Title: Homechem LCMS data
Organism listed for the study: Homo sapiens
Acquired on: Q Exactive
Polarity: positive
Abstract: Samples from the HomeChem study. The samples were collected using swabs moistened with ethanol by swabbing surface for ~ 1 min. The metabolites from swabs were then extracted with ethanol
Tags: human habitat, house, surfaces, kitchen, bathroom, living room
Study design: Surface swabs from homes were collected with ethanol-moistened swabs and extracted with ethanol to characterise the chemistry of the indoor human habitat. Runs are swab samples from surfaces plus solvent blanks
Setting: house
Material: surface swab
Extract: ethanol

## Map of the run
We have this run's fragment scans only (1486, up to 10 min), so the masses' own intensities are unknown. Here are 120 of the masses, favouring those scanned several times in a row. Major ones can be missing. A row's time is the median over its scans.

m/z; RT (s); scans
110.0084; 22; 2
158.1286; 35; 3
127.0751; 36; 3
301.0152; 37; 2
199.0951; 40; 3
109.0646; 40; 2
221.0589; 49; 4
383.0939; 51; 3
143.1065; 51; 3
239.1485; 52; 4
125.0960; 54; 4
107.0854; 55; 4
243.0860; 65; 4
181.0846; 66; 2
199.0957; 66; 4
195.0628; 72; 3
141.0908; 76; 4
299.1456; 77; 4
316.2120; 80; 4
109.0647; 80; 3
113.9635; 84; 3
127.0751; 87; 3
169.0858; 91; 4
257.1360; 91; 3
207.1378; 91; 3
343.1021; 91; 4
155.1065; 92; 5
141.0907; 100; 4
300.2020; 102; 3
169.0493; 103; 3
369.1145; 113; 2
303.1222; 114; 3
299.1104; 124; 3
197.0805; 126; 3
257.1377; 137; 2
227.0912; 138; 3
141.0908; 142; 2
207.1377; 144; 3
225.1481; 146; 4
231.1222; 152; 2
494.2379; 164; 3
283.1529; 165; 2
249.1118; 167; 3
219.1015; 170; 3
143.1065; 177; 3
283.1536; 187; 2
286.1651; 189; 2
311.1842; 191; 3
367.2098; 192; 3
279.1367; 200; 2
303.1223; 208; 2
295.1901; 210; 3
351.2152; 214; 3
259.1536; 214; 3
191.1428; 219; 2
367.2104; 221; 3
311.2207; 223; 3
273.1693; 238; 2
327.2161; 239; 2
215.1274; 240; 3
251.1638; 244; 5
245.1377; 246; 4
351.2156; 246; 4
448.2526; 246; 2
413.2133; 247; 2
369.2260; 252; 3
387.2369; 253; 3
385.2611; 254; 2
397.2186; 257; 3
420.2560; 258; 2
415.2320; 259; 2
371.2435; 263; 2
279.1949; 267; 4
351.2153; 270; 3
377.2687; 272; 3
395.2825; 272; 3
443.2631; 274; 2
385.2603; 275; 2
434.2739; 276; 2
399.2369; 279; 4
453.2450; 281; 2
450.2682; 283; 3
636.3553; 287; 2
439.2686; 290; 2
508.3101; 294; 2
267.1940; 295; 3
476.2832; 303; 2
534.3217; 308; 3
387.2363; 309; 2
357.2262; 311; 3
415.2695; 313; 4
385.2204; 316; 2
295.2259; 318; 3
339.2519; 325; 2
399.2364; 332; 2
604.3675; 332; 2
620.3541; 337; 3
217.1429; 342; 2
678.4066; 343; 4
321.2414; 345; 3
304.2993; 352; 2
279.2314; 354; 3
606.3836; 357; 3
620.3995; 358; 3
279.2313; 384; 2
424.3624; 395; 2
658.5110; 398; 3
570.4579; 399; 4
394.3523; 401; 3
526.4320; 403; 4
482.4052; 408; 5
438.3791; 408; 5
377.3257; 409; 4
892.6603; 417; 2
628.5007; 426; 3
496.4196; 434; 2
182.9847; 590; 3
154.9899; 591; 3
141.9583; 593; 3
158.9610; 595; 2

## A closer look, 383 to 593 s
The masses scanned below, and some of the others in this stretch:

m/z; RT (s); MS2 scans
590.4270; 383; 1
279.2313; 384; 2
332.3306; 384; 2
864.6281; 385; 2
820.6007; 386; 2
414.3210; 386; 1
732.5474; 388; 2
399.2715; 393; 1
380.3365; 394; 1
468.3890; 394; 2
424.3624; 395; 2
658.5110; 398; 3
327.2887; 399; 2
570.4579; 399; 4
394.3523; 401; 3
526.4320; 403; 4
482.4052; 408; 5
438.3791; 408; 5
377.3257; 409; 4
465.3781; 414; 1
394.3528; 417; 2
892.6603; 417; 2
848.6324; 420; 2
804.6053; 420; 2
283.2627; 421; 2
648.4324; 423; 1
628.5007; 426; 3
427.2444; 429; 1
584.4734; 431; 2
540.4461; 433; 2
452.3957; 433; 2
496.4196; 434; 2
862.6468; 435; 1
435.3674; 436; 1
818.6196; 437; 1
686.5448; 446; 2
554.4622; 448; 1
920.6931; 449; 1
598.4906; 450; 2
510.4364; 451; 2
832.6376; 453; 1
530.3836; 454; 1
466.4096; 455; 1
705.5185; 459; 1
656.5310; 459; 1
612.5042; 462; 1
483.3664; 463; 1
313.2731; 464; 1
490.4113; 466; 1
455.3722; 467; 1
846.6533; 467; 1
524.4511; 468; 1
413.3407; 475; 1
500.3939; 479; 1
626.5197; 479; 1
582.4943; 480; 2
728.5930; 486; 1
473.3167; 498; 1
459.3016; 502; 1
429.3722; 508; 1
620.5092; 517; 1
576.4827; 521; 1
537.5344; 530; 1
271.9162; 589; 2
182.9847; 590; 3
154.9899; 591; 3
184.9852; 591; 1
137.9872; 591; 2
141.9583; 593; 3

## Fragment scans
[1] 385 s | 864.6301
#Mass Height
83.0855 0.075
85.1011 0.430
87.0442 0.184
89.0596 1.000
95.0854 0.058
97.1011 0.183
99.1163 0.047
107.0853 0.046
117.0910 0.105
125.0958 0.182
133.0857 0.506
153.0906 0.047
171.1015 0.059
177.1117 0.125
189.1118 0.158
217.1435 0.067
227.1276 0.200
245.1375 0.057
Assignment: Low-mass fragments fit 171.1015 C9H15O3+, 133.0857 C6H13O3+, 117.0910 C6H13O2+, 97.1011 C7H13+, 95.0854 C7H11+, 89.0596 C4H9O2+, 87.0442 C4H7O2+, 85.1011 C6H13+, 83.0855 C6H11+. No formula scored well. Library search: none.

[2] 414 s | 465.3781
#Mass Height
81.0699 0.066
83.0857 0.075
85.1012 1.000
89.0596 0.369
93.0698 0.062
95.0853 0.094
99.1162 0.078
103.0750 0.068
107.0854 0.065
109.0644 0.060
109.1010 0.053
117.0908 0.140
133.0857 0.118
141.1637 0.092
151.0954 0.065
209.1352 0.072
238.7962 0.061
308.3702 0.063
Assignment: Likely formula C25H52O7 ([M+H]+, ion C25H53O7+). A better scan would help confirm this. Confidence 0.92.
Annotated peaks:
- 81.0699 C6H9+
- 83.0857 C6H11+
- 85.1012 C6H13+
- 93.0698 C7H9+
- 95.0853 C7H11+
- 99.1162 C7H15+
- 103.0750 C5H11O2+
- 107.0854 C8H11+
- 109.0644 C7H9O+
- 109.1010 C8H13+
- 117.0908 C6H13O2+
- 141.1637 C10H21+
- 151.0954 C6H15O4+

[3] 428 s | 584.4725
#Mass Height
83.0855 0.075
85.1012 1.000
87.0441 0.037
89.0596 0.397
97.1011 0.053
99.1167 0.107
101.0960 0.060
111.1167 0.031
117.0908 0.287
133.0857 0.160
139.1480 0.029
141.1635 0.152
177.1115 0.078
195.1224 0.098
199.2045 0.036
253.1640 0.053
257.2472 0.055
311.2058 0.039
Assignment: Likely formula C30H62O9 ([M+NH4]+, ion C30H66NO9+). Confidence 0.99.
Annotated peaks:
- 83.0855 C6H11+
- 85.1012 C6H13+
- 89.0596 C4H9O2+
- 97.1011 C7H13+
- 99.1167 C7H15+
- 101.0960 C6H13O+
- 117.0908 C6H13O2+
- 133.0857 C6H13O3+
- 141.1635 C10H21+
- 177.1115 C8H17O4+
- 195.1224 C8H19O5+
- 253.1640 C11H25O6+
- 257.2472 C16H33O2+
Candidates for C30H62O9 [M+NH4]+, with the chance of each:
- 0.22 CCCCCCCCCCOCC(C)OCC(C)OCC(C)OCC(C)OCCOCCOCCOCCO (in silico)
- 0.78 none of these

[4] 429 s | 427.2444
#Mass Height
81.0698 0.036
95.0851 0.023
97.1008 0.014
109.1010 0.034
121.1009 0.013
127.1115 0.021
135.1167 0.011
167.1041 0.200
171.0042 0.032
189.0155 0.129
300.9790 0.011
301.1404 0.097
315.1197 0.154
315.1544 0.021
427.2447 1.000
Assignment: Likely formula C24H36O5 ([M+Na]+, ion C24H36NaO5+). Confidence 0.97. Class: Benzene and substituted derivatives.
Annotated peaks:
- 81.0698 C6H9+
- 95.0851 C7H11+
- 97.1008 C7H13+
- 109.1010 C8H13+
- 121.1009 C9H13+
- 127.1115 C8H15O+
- 135.1167 C10H15+
- 167.1041 C8H16NaO2+
- 189.0155 C8H6NaO4+
- 301.1404 C16H22NaO4+
- 315.1197 C16H20NaO5+
- 427.2447 C24H36NaO5+ (precursor)
Candidates for C24H36O5 [M+Na]+, with the chance of each:
- 0.08 CCCCC(CC)COC(=O)c1ccccc1C(=O)OCC(CC)CCC(C)=O (in silico)
- 0.05 2-O-octanoyl 1-O-octyl benzene-1,2-dicarboxylate, CCCCCCCCOC(=O)c1ccccc1C(=O)OC(=O)CCCCCCC
- 0.87 none of these

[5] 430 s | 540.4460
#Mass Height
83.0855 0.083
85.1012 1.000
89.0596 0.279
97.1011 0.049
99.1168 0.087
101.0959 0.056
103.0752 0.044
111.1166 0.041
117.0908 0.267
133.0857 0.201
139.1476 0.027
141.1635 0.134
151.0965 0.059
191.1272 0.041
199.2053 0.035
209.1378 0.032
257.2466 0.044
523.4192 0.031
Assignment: Likely formula C28H58O8 ([M+NH4]+, ion C28H62NO8+). Confidence 0.99.
Annotated peaks:
- 83.0855 C6H11+
- 85.1012 C6H13+
- 97.1011 C7H13+
- 99.1168 C7H15+
- 101.0959 C6H13O+
- 103.0752 C5H11O2+
- 111.1166 C8H15+
- 117.0908 C6H13O2+
- 141.1635 C10H21+
- 151.0965 C6H15O4+
- 191.1272 C9H19O4+
- 257.2466 C16H33O2+
Candidates for C28H58O8 [M+NH4]+, with the chance of each:
- 0.21 CCCCCCCCCCOCC(C)OCC(C)OCC(C)OCC(C)OCCOCCOCCO (in silico)
- 0.79 none of these

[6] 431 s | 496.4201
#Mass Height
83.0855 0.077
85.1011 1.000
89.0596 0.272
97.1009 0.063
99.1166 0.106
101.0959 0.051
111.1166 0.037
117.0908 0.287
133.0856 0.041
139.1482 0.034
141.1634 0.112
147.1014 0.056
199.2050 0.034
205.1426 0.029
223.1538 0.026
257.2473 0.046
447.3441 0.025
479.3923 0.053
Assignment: Likely formula C26H54O7 ([M+NH4]+, ion C26H58NO7+). Confidence 0.99.
Annotated peaks:
- 83.0855 C6H11+
- 85.1011 C6H13+
- 97.1009 C7H13+
- 99.1166 C7H15+
- 101.0959 C6H13O+
- 117.0908 C6H13O2+
- 141.1634 C10H21+
- 147.1014 C7H15O3+
- 257.2473 C16H33O2+
- 479.3923 C26H55O7+
Candidates for C26H54O7 [M+NH4]+, with the chance of each:
- 0.21 CCCCCCCCCCOCC(C)OCC(C)OCC(C)OCC(C)OCCOCCO (in silico)
- 0.79 none of these

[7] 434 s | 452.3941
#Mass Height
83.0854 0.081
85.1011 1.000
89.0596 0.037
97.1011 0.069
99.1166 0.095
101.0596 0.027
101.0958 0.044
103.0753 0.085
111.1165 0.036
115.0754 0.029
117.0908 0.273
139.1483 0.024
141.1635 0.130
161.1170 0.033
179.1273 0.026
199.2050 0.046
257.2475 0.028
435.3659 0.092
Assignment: Likely formula C24H50O6 ([M+NH4]+, ion C24H54NO6+). Confidence 0.99. Class: Organooxygen compounds.
Annotated peaks:
- 83.0854 C6H11+
- 85.1011 C6H13+
- 97.1011 C7H13+
- 99.1166 C7H15+
- 101.0958 C6H13O+
- 103.0753 C5H11O2+
- 117.0908 C6H13O2+
- 141.1635 C10H21+
- 199.2050 C13H27O+
- 435.3659 C24H51O6+
Candidates for C24H50O6 [M+NH4]+, with the chance of each:
- 0.07 CCCCCCCCCCOCC(C)OCC(C)OCC(C)OCC(C)OCCO (in silico)
- 0.07 CCCCCCCCCCOCC(C)OCC(C)OCC(C)OCCOCCOC (in silico)
- 0.86 none of these

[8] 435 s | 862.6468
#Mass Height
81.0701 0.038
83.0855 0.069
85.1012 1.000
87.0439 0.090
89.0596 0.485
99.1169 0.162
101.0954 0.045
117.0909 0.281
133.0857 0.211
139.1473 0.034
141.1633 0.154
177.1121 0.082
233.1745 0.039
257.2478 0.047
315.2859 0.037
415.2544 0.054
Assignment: Likely formula C43H88O15 ([M+NH4]+, ion C43H92NO15+). Confidence 0.72.
Annotated peaks:
- 83.0855 C6H11+
- 85.1012 C6H13+
- 87.0439 C4H7O2+
- 89.0596 C4H9O2+
- 99.1169 C7H15+
- 101.0954 C6H13O+
- 117.0909 C6H13O2+
- 133.0857 C6H13O3+
- 141.1633 C10H21+
- 177.1121 C8H17O4+
- 257.2478 C16H33O2+
- 415.2544 C18H39O10+
Candidates for C43H88O15 [M+NH4]+, with the chance of each:
- 0.22 CCCCCCCCCCOCC(C)OCC(C)OCC(C)OCC(C)OCC(C)OCCOCCOCCOCCOCCOCCOCCOCCOCCO (in silico)
- 0.78 none of these

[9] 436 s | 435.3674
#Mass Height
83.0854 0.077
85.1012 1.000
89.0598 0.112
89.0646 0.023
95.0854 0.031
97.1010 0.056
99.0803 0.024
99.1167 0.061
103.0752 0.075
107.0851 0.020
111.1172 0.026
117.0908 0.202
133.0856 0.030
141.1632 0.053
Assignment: Appears at about the same time as scan 7, and the two masses fit one molecule, C24H50O6, as [M+NH4]+ there and [M+H]+ here. That would make the ion C24H51O6+.
Annotated peaks:
- 83.0854 C6H11+
- 85.1012 C6H13+
- 97.1010 C7H13+
- 99.1167 C7H15+
- 103.0752 C5H11O2+
- 117.0908 C6H13O2+
- 141.1632 C10H21+
Candidates for C24H50O6 [M+H]+, with the chance of each:
- 0.16 CCCCCCCCCCCCOCC(C)OCC(C)OCCOCCOCCO
- 0.13 CCCCCCCCCCCCCCOCCOCCOCCOCCOCCO
- 0.05 CCCCCCCCCCOCC(C)OCC(C)OCC(C)OCC(C)OCCO (in silico)
- 0.66 none of these

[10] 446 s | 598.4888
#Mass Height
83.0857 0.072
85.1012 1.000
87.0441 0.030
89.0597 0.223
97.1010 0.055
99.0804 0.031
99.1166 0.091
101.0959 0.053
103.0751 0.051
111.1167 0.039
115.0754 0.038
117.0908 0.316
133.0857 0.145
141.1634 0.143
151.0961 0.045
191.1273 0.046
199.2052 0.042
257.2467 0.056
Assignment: Likely formula C31H64O9 ([M+NH4]+, ion C31H68NO9+). Confidence 0.91.
Annotated peaks:
- 83.0857 C6H11+
- 85.1012 C6H13+
- 97.1010 C7H13+
- 99.1166 C7H15+
- 101.0959 C6H13O+
- 103.0751 C5H11O2+
- 117.0908 C6H13O2+
- 141.1634 C10H21+
- 151.0961 C6H15O4+
- 191.1273 C9H19O4+
- 199.2052 C13H27O+
- 257.2467 C16H33O2+
Candidates for C31H64O9 [M+NH4]+, with the chance of each:
- 0.22 CCCCCCCCCCOCC(C)OCC(C)OCC(C)OCC(C)OCC(C)OCCOCCOCCO (in silico)
- 0.78 none of these

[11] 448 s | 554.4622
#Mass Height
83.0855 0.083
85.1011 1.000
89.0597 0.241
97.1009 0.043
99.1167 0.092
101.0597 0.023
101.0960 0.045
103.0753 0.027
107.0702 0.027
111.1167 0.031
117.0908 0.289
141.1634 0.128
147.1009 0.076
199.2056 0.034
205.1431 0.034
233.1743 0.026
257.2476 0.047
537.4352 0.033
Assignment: Likely formula C29H60O8 ([M+NH4]+, ion C29H64NO8+). Confidence 0.93. Class: Organooxygen compounds.
Annotated peaks:
- 83.0855 C6H11+
- 85.1011 C6H13+
- 97.1009 C7H13+
- 99.1167 C7H15+
- 101.0960 C6H13O+
- 117.0908 C6H13O2+
- 141.1634 C10H21+
- 147.1009 C7H15O3+
- 257.2476 C16H33O2+
Candidates for C29H60O8 [M+NH4]+, with the chance of each:
- 0.22 CCCCCCCCCCOCC(C)OCC(C)OCC(C)OCC(C)OCC(C)OCCOCCO (in silico)
- 0.78 none of these

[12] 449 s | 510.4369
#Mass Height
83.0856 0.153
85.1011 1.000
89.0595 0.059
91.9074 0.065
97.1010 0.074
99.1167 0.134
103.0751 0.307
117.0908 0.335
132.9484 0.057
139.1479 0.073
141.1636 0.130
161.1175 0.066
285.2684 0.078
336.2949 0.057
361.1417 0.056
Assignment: Likely formula C27H56O7 ([M+NH4]+, ion C27H60NO7+). Confidence 0.94.
Annotated peaks:
- 83.0856 C6H11+
- 85.1011 C6H13+
- 97.1010 C7H13+
- 99.1167 C7H15+
- 103.0751 C5H11O2+
- 117.0908 C6H13O2+
- 139.1479 C10H19+
- 141.1636 C10H21+
- 161.1175 C8H17O3+
Candidates for C27H56O7 [M+NH4]+, with the chance of each:
- 0.16 CCCCCCCCCCOCC(C)OCC(C)OCC(C)OCC(C)OCC(C)OCCO (in silico)
- 0.03 CCCCCCCCCCOCC(C)OCC(C)OCC(C)OCC(C)OCCOCCOC (in silico)
- 0.81 none of these

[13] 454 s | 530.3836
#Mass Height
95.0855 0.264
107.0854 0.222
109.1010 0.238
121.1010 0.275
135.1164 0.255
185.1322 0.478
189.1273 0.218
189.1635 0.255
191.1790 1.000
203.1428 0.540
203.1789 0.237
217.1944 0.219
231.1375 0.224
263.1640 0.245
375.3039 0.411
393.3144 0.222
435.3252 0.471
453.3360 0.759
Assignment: The ion is C32H52NO5+. Confidence 0.98.
Annotated peaks:
- 95.0855 C7H11+
- 107.0854 C8H11+
- 109.1010 C8H13+
- 121.1010 C9H13+
- 135.1164 C10H15+
- 185.1322 C14H17+
- 189.1273 C13H17O+
- 189.1635 C14H21+
- 191.1790 C14H23+
- 203.1428 C14H19O+
- 203.1789 C15H23+
- 217.1944 C16H25+
- 231.1375 C15H19O2+
- 263.1640 C16H23O3+
- 393.3144 C28H41O+
- 435.3252 C30H43O2+
- 453.3360 C30H45O3+

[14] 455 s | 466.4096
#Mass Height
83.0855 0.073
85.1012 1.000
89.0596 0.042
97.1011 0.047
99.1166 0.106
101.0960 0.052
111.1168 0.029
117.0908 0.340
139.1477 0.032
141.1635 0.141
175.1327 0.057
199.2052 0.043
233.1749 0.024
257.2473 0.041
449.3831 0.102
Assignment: Likely formula C25H52O6 ([M+NH4]+, ion C25H56NO6+). Confidence 0.98.
Annotated peaks:
- 83.0855 C6H11+
- 85.1012 C6H13+
- 97.1011 C7H13+
- 99.1166 C7H15+
- 101.0960 C6H13O+
- 117.0908 C6H13O2+
- 141.1635 C10H21+
- 175.1327 C9H19O3+
- 199.2052 C13H27O+
- 449.3831 C25H53O6+
Candidates for C25H52O6 [M+NH4]+, with the chance of each:
- 0.19 CCCCCCCCCCOCC(C)OCC(C)OCC(C)OCC(C)OCC(C)O (in silico)
- 0.04 CCCCCCCCCCOC(C)COC(C)COC(C)COC(C)COC(C)CO
- 0.77 none of these

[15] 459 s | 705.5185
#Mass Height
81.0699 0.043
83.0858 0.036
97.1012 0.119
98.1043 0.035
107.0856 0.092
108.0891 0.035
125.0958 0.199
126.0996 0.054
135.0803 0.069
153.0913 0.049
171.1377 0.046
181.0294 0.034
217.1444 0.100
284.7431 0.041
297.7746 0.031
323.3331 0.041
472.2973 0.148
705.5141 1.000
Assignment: Low-mass fragments fit 171.1377 C10H19O2+, 153.0913 C9H13O2+, 107.0856 C8H11+, 97.1012 C7H13+, 83.0858 C6H11+, 81.0699 C6H9+. No formula scored well. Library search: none.

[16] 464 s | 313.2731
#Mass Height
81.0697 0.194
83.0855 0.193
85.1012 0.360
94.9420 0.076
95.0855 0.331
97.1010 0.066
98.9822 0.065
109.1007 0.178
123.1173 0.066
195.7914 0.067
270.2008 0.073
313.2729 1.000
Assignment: The ion is C19H37O3+. Confidence 1.00.
Annotated peaks:
- 81.0697 C6H9+
- 83.0855 C6H11+
- 85.1012 C6H13+
- 95.0855 C7H11+
- 97.1010 C7H13+
- 109.1007 C8H13+
- 123.1173 C9H15+
- 313.2729 C19H37O3+ (precursor)

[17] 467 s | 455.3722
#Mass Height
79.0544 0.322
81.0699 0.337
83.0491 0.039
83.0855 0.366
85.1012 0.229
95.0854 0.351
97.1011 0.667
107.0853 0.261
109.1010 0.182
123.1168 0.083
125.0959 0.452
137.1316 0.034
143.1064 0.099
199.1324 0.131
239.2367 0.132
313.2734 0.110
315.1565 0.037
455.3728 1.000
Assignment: Best ion formula, uncertain: C27H51O5+. Another ion of the same compound would help confirm this. Confidence 0.90.
Annotated peaks:
- 79.0544 C6H7+
- 81.0699 C6H9+
- 83.0491 C5H7O+
- 83.0855 C6H11+
- 85.1012 C6H13+
- 95.0854 C7H11+
- 97.1011 C7H13+
- 107.0853 C8H11+
- 109.1010 C8H13+
- 123.1168 C9H15+
- 137.1316 C10H17+
- 143.1064 C8H15O2+
- 199.1324 C11H19O3+
- 239.2367 C16H31O+
- 313.2734 C19H37O3+
- 455.3728 C27H51O5+ (precursor)

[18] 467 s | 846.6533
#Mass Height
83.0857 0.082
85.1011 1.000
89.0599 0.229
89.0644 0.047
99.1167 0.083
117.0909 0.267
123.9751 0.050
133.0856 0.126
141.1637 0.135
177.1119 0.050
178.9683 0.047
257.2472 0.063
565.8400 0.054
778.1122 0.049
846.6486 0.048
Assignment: Best ion formula, uncertain: C43H92NO14+. Confidence 0.70.
Annotated peaks:
- 83.0857 C6H11+
- 85.1011 C6H13+
- 89.0599 C4H9O2+
- 99.1167 C7H15+
- 117.0909 C6H13O2+
- 133.0856 C6H13O3+
- 141.1637 C10H21+
- 177.1119 C8H17O4+
- 257.2472 C16H33O2+
- 846.6486 C43H92NO14+ (precursor)
Candidates for C43H88O14 [M+NH4]+, with the chance of each:
- 0.16 CCCCCCCCCCOCC(C)OCC(C)OCC(C)OCC(C)OCC(C)OCC(C)OCC(C)OCCOCCOCCOCCOCCOCCO (in silico)
- 0.84 none of these

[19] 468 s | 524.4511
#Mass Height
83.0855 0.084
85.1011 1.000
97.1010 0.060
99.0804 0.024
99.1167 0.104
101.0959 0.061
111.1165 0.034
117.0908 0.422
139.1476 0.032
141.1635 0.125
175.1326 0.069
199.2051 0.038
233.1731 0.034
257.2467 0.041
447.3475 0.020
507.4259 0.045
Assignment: Likely formula C28H58O7 ([M+NH4]+, ion C28H62NO7+). Confidence 0.98. Class: Organooxygen compounds.
Annotated peaks:
- 83.0855 C6H11+
- 85.1011 C6H13+
- 97.1010 C7H13+
- 99.1167 C7H15+
- 101.0959 C6H13O+
- 117.0908 C6H13O2+
- 141.1635 C10H21+
- 175.1326 C9H19O3+
- 257.2467 C16H33O2+
- 507.4259 C28H59O7+
Candidates for C28H58O7 [M+NH4]+, with the chance of each:
- 0.22 CCCCCCCCCCOCC(C)OCC(C)OCC(C)OCC(C)OCC(C)OCC(C)O (in silico)
- 0.78 none of these

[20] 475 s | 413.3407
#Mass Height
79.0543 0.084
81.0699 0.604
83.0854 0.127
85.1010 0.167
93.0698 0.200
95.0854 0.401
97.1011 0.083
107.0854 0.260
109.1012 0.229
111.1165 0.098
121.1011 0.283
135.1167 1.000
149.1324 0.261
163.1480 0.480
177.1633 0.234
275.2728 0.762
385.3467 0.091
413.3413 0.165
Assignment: The ion is C28H45O2+. Confidence 0.96.
Annotated peaks:
- 79.0543 C6H7+
- 81.0699 C6H9+
- 83.0854 C6H11+
- 85.1010 C6H13+
- 93.0698 C7H9+
- 95.0854 C7H11+
- 97.1011 C7H13+
- 107.0854 C8H11+
- 109.1012 C8H13+
- 111.1165 C8H15+
- 121.1011 C9H13+
- 135.1167 C10H15+
- 149.1324 C11H17+
- 163.1480 C12H19+
- 177.1633 C13H21+
- 275.2728 C20H35+
- 385.3467 C27H45O+
- 413.3413 C28H45O2+ (precursor)

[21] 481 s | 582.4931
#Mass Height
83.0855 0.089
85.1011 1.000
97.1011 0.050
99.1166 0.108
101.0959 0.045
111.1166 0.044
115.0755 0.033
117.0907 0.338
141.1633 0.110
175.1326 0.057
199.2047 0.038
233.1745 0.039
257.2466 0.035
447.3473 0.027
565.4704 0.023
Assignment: Likely formula C31H64O8 ([M+NH4]+, ion C31H68NO8+). Confidence 0.95.
Annotated peaks:
- 83.0855 C6H11+
- 85.1011 C6H13+
- 97.1011 C7H13+
- 99.1166 C7H15+
- 101.0959 C6H13O+
- 111.1166 C8H15+
- 117.0907 C6H13O2+
- 141.1633 C10H21+
- 175.1326 C9H19O3+
Candidates for C31H64O8 [M+NH4]+, with the chance of each:
- 0.19 CCCCCCCCCCOCC(C)OCC(C)OCC(C)OCC(C)OCC(C)OCC(C)OCC(C)O (in silico)
- 0.81 none of these

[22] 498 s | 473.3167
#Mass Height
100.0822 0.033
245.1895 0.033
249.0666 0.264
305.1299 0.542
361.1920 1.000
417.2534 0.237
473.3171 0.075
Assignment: Likely formula C29H45O3P ([M+H]+, ion C29H46O3P+). Confidence 0.92.
Annotated peaks:
- 249.0666 C13H14O3P+
- 305.1299 C17H22O3P+
- 361.1920 C21H30O3P+
- 417.2534 C25H38O3P+
- 473.3171 C29H46O3P+ (precursor)
Candidates for C29H45O3P [M+H]+, with the chance of each:
- 0.25 CC(C)(C)c1ccc(OP(C)(=O)Oc2ccc(C(C)(C)C)cc2C(C)(C)C)c(C(C)(C)C)c1
- 0.14 bis(2,4-ditert-butylphenyl) methyl phosphite, COP(Oc1ccc(C(C)(C)C)cc1C(C)(C)C)Oc1ccc(C(C)(C)C)cc1C(C)(C)C
- 0.11 Cc1cc(C(C)(C)C)c(OP(O)Oc2ccc(C(C)(C)C)cc2C(C)(C)C)c(C(C)(C)C)c1
- 0.50 none of these

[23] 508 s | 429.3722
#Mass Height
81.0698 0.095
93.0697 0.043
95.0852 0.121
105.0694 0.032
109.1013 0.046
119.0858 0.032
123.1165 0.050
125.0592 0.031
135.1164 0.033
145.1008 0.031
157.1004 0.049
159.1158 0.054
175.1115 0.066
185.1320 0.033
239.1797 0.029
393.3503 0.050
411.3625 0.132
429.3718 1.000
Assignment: Likely formula C29H48O2 ([M+H]+, ion C29H49O2+). Confidence 0.93.
Annotated peaks:
- 81.0698 C6H9+
- 93.0697 C7H9+
- 95.0852 C7H11+
- 105.0694 C8H9+
- 109.1013 C8H13+
- 119.0858 C9H11+
- 123.1165 C9H15+
- 125.0592 C7H9O2+
- 135.1164 C10H15+
- 145.1008 C11H13+
- 157.1004 C12H13+
- 159.1158 C12H15+
- 175.1115 C12H15O+
- 185.1320 C14H17+
- 393.3503 C29H45+
- 411.3625 C29H47O+
- 429.3718 C29H49O2+ (precursor)
Candidates for C29H48O2 [M+H]+, with the chance of each:
- 0.46 CCC(CCC(C)C1CCC2C3C(=O)C=C4CC(O)CCC4(C)C3CCC12C)C(C)C
- 0.08 Stigmastane-3,6-dione, CCC(CCC(C)C1CCC2C3CC(=O)C4CC(=O)CCC4(C)C3CCC12C)C(C)C
- 0.04 CCC(CCC(C)C1CCC2C3C(C=O)=C4CC(O)CCC4(C)C3CCC12C)C(C)C
- 0.03 CCC(CCC(C)C1CCC2C3C(=O)C(=O)C4CCCCC4(C)C3CCC12C)C(C)C
- 0.39 none of these

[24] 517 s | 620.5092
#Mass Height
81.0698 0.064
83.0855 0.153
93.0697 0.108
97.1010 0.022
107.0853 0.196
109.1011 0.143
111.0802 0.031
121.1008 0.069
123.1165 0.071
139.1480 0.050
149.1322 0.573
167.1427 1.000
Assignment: Tentative formulas, best first: C34H70NO8+, score 0.85. Under C34H70NO8+: peaks explained: 167.1427 C11H19O+, 149.1322 C11H17+, 139.1480 C10H19+, 123.1165 C9H15+, 121.1008 C9H13+, 109.1011 C8H13+, 107.0853 C8H11+, 93.0697 C7H9+, 83.0855 C6H11+, 81.0698 C6H9+. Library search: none.

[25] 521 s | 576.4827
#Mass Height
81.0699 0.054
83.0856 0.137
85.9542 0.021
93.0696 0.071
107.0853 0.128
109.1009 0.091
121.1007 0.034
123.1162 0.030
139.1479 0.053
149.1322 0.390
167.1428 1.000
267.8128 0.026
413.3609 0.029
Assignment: Formula only (level 4): ion C32H66NO7+; adduct uncertain.
Annotated peaks:
- 81.0699 C6H9+
- 83.0856 C6H11+
- 93.0696 C7H9+
- 107.0853 C8H11+
- 109.1009 C8H13+
- 139.1479 C10H19+
- 149.1322 C11H17+
- 167.1428 C11H19O+

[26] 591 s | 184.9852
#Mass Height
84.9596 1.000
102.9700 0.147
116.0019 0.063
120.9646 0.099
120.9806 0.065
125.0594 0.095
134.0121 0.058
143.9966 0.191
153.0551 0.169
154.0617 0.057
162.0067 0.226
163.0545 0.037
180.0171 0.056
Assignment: Reads as inorganic or metal-containing ion. A better scan would help confirm this. Confidence 0.78.

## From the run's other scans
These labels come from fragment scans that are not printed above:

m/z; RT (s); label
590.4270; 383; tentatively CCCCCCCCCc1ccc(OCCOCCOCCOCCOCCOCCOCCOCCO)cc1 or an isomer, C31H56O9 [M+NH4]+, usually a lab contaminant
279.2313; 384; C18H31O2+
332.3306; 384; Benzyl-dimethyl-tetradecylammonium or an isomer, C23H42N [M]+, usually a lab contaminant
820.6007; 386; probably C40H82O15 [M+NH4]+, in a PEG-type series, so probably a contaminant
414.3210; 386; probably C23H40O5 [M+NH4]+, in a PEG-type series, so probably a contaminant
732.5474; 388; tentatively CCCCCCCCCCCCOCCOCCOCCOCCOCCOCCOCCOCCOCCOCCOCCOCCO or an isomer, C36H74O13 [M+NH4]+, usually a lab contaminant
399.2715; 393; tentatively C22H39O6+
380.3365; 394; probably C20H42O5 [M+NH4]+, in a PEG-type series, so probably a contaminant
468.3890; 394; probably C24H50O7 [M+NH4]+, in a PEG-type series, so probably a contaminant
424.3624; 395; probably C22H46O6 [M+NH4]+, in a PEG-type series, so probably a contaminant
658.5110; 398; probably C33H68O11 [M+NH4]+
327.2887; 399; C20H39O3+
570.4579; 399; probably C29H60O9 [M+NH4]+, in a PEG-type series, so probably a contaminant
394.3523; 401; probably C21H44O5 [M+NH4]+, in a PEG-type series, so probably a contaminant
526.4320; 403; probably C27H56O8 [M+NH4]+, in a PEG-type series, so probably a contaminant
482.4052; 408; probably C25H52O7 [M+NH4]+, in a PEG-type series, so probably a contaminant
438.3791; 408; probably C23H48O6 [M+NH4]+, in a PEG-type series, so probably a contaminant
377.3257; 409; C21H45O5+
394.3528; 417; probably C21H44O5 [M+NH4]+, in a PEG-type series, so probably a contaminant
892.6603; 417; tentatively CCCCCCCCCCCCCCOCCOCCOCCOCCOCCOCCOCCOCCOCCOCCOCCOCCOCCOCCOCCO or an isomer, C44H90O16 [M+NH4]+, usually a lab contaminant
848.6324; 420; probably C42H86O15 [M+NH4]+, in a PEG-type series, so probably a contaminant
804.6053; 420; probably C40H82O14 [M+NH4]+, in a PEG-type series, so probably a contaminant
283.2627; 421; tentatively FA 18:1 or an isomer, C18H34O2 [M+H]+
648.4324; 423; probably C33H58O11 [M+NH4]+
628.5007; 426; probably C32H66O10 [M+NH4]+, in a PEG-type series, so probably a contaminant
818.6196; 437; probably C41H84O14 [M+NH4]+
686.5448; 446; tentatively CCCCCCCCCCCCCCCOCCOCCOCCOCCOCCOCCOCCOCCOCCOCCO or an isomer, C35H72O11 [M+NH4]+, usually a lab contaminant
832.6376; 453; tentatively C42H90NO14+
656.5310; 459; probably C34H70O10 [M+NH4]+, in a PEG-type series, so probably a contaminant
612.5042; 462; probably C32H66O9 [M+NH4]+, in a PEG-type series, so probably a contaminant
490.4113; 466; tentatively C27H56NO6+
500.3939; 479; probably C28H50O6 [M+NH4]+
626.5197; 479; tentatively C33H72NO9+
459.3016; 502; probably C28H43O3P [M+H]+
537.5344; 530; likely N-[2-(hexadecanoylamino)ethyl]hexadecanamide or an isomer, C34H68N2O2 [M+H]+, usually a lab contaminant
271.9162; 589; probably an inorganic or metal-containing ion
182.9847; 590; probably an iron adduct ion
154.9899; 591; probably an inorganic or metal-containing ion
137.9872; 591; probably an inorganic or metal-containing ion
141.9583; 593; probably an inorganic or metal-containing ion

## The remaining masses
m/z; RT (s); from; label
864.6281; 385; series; probably a PEG-type polymer or detergent, one of a series with steps of C2H4O
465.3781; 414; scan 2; probably C25H52O7 [M+H]+
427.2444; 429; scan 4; probably C24H36O5 [M+Na]+
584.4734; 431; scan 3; probably C30H62O9 [M+NH4]+, in a PEG-type series, so probably a contaminant
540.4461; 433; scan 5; probably C28H58O8 [M+NH4]+, in a PEG-type series, so probably a contaminant
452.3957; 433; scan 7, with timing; probably [M+NH4]+ of the molecule that gives 435.3674 (C24H50O6)
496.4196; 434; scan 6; probably C26H54O7 [M+NH4]+, in a PEG-type series, so probably a contaminant
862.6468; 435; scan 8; probably C43H88O15 [M+NH4]+
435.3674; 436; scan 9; probably C24H50O6 [M+H]+
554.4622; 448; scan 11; probably C29H60O8 [M+NH4]+, in a PEG-type series, so probably a contaminant
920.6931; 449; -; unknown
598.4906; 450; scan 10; probably C31H64O9 [M+NH4]+, in a PEG-type series, so probably a contaminant
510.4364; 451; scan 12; probably C27H56O7 [M+NH4]+, in a PEG-type series, so probably a contaminant
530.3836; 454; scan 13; C32H52NO5+
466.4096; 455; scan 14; probably C25H52O6 [M+NH4]+, in a PEG-type series, so probably a contaminant
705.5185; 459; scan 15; unknown
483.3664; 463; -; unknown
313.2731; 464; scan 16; C19H37O3+
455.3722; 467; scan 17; tentatively C27H51O5+
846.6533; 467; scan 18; tentatively C43H92NO14+
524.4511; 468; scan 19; probably C28H58O7 [M+NH4]+, in a PEG-type series, so probably a contaminant
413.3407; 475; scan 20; C28H45O2+
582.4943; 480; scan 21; probably C31H64O8 [M+NH4]+
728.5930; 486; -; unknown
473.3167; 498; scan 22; probably C29H45O3P [M+H]+
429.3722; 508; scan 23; probably C29H48O2 [M+H]+
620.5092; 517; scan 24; unknown
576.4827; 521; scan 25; C32H66NO7+
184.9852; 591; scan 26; probably an inorganic or metal-containing ion

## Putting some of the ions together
- At 436 s, 2 masses probably come from one molecule, C24H50O6: 435.3674 [M+H]+ and 452.3957 [M+NH4]+.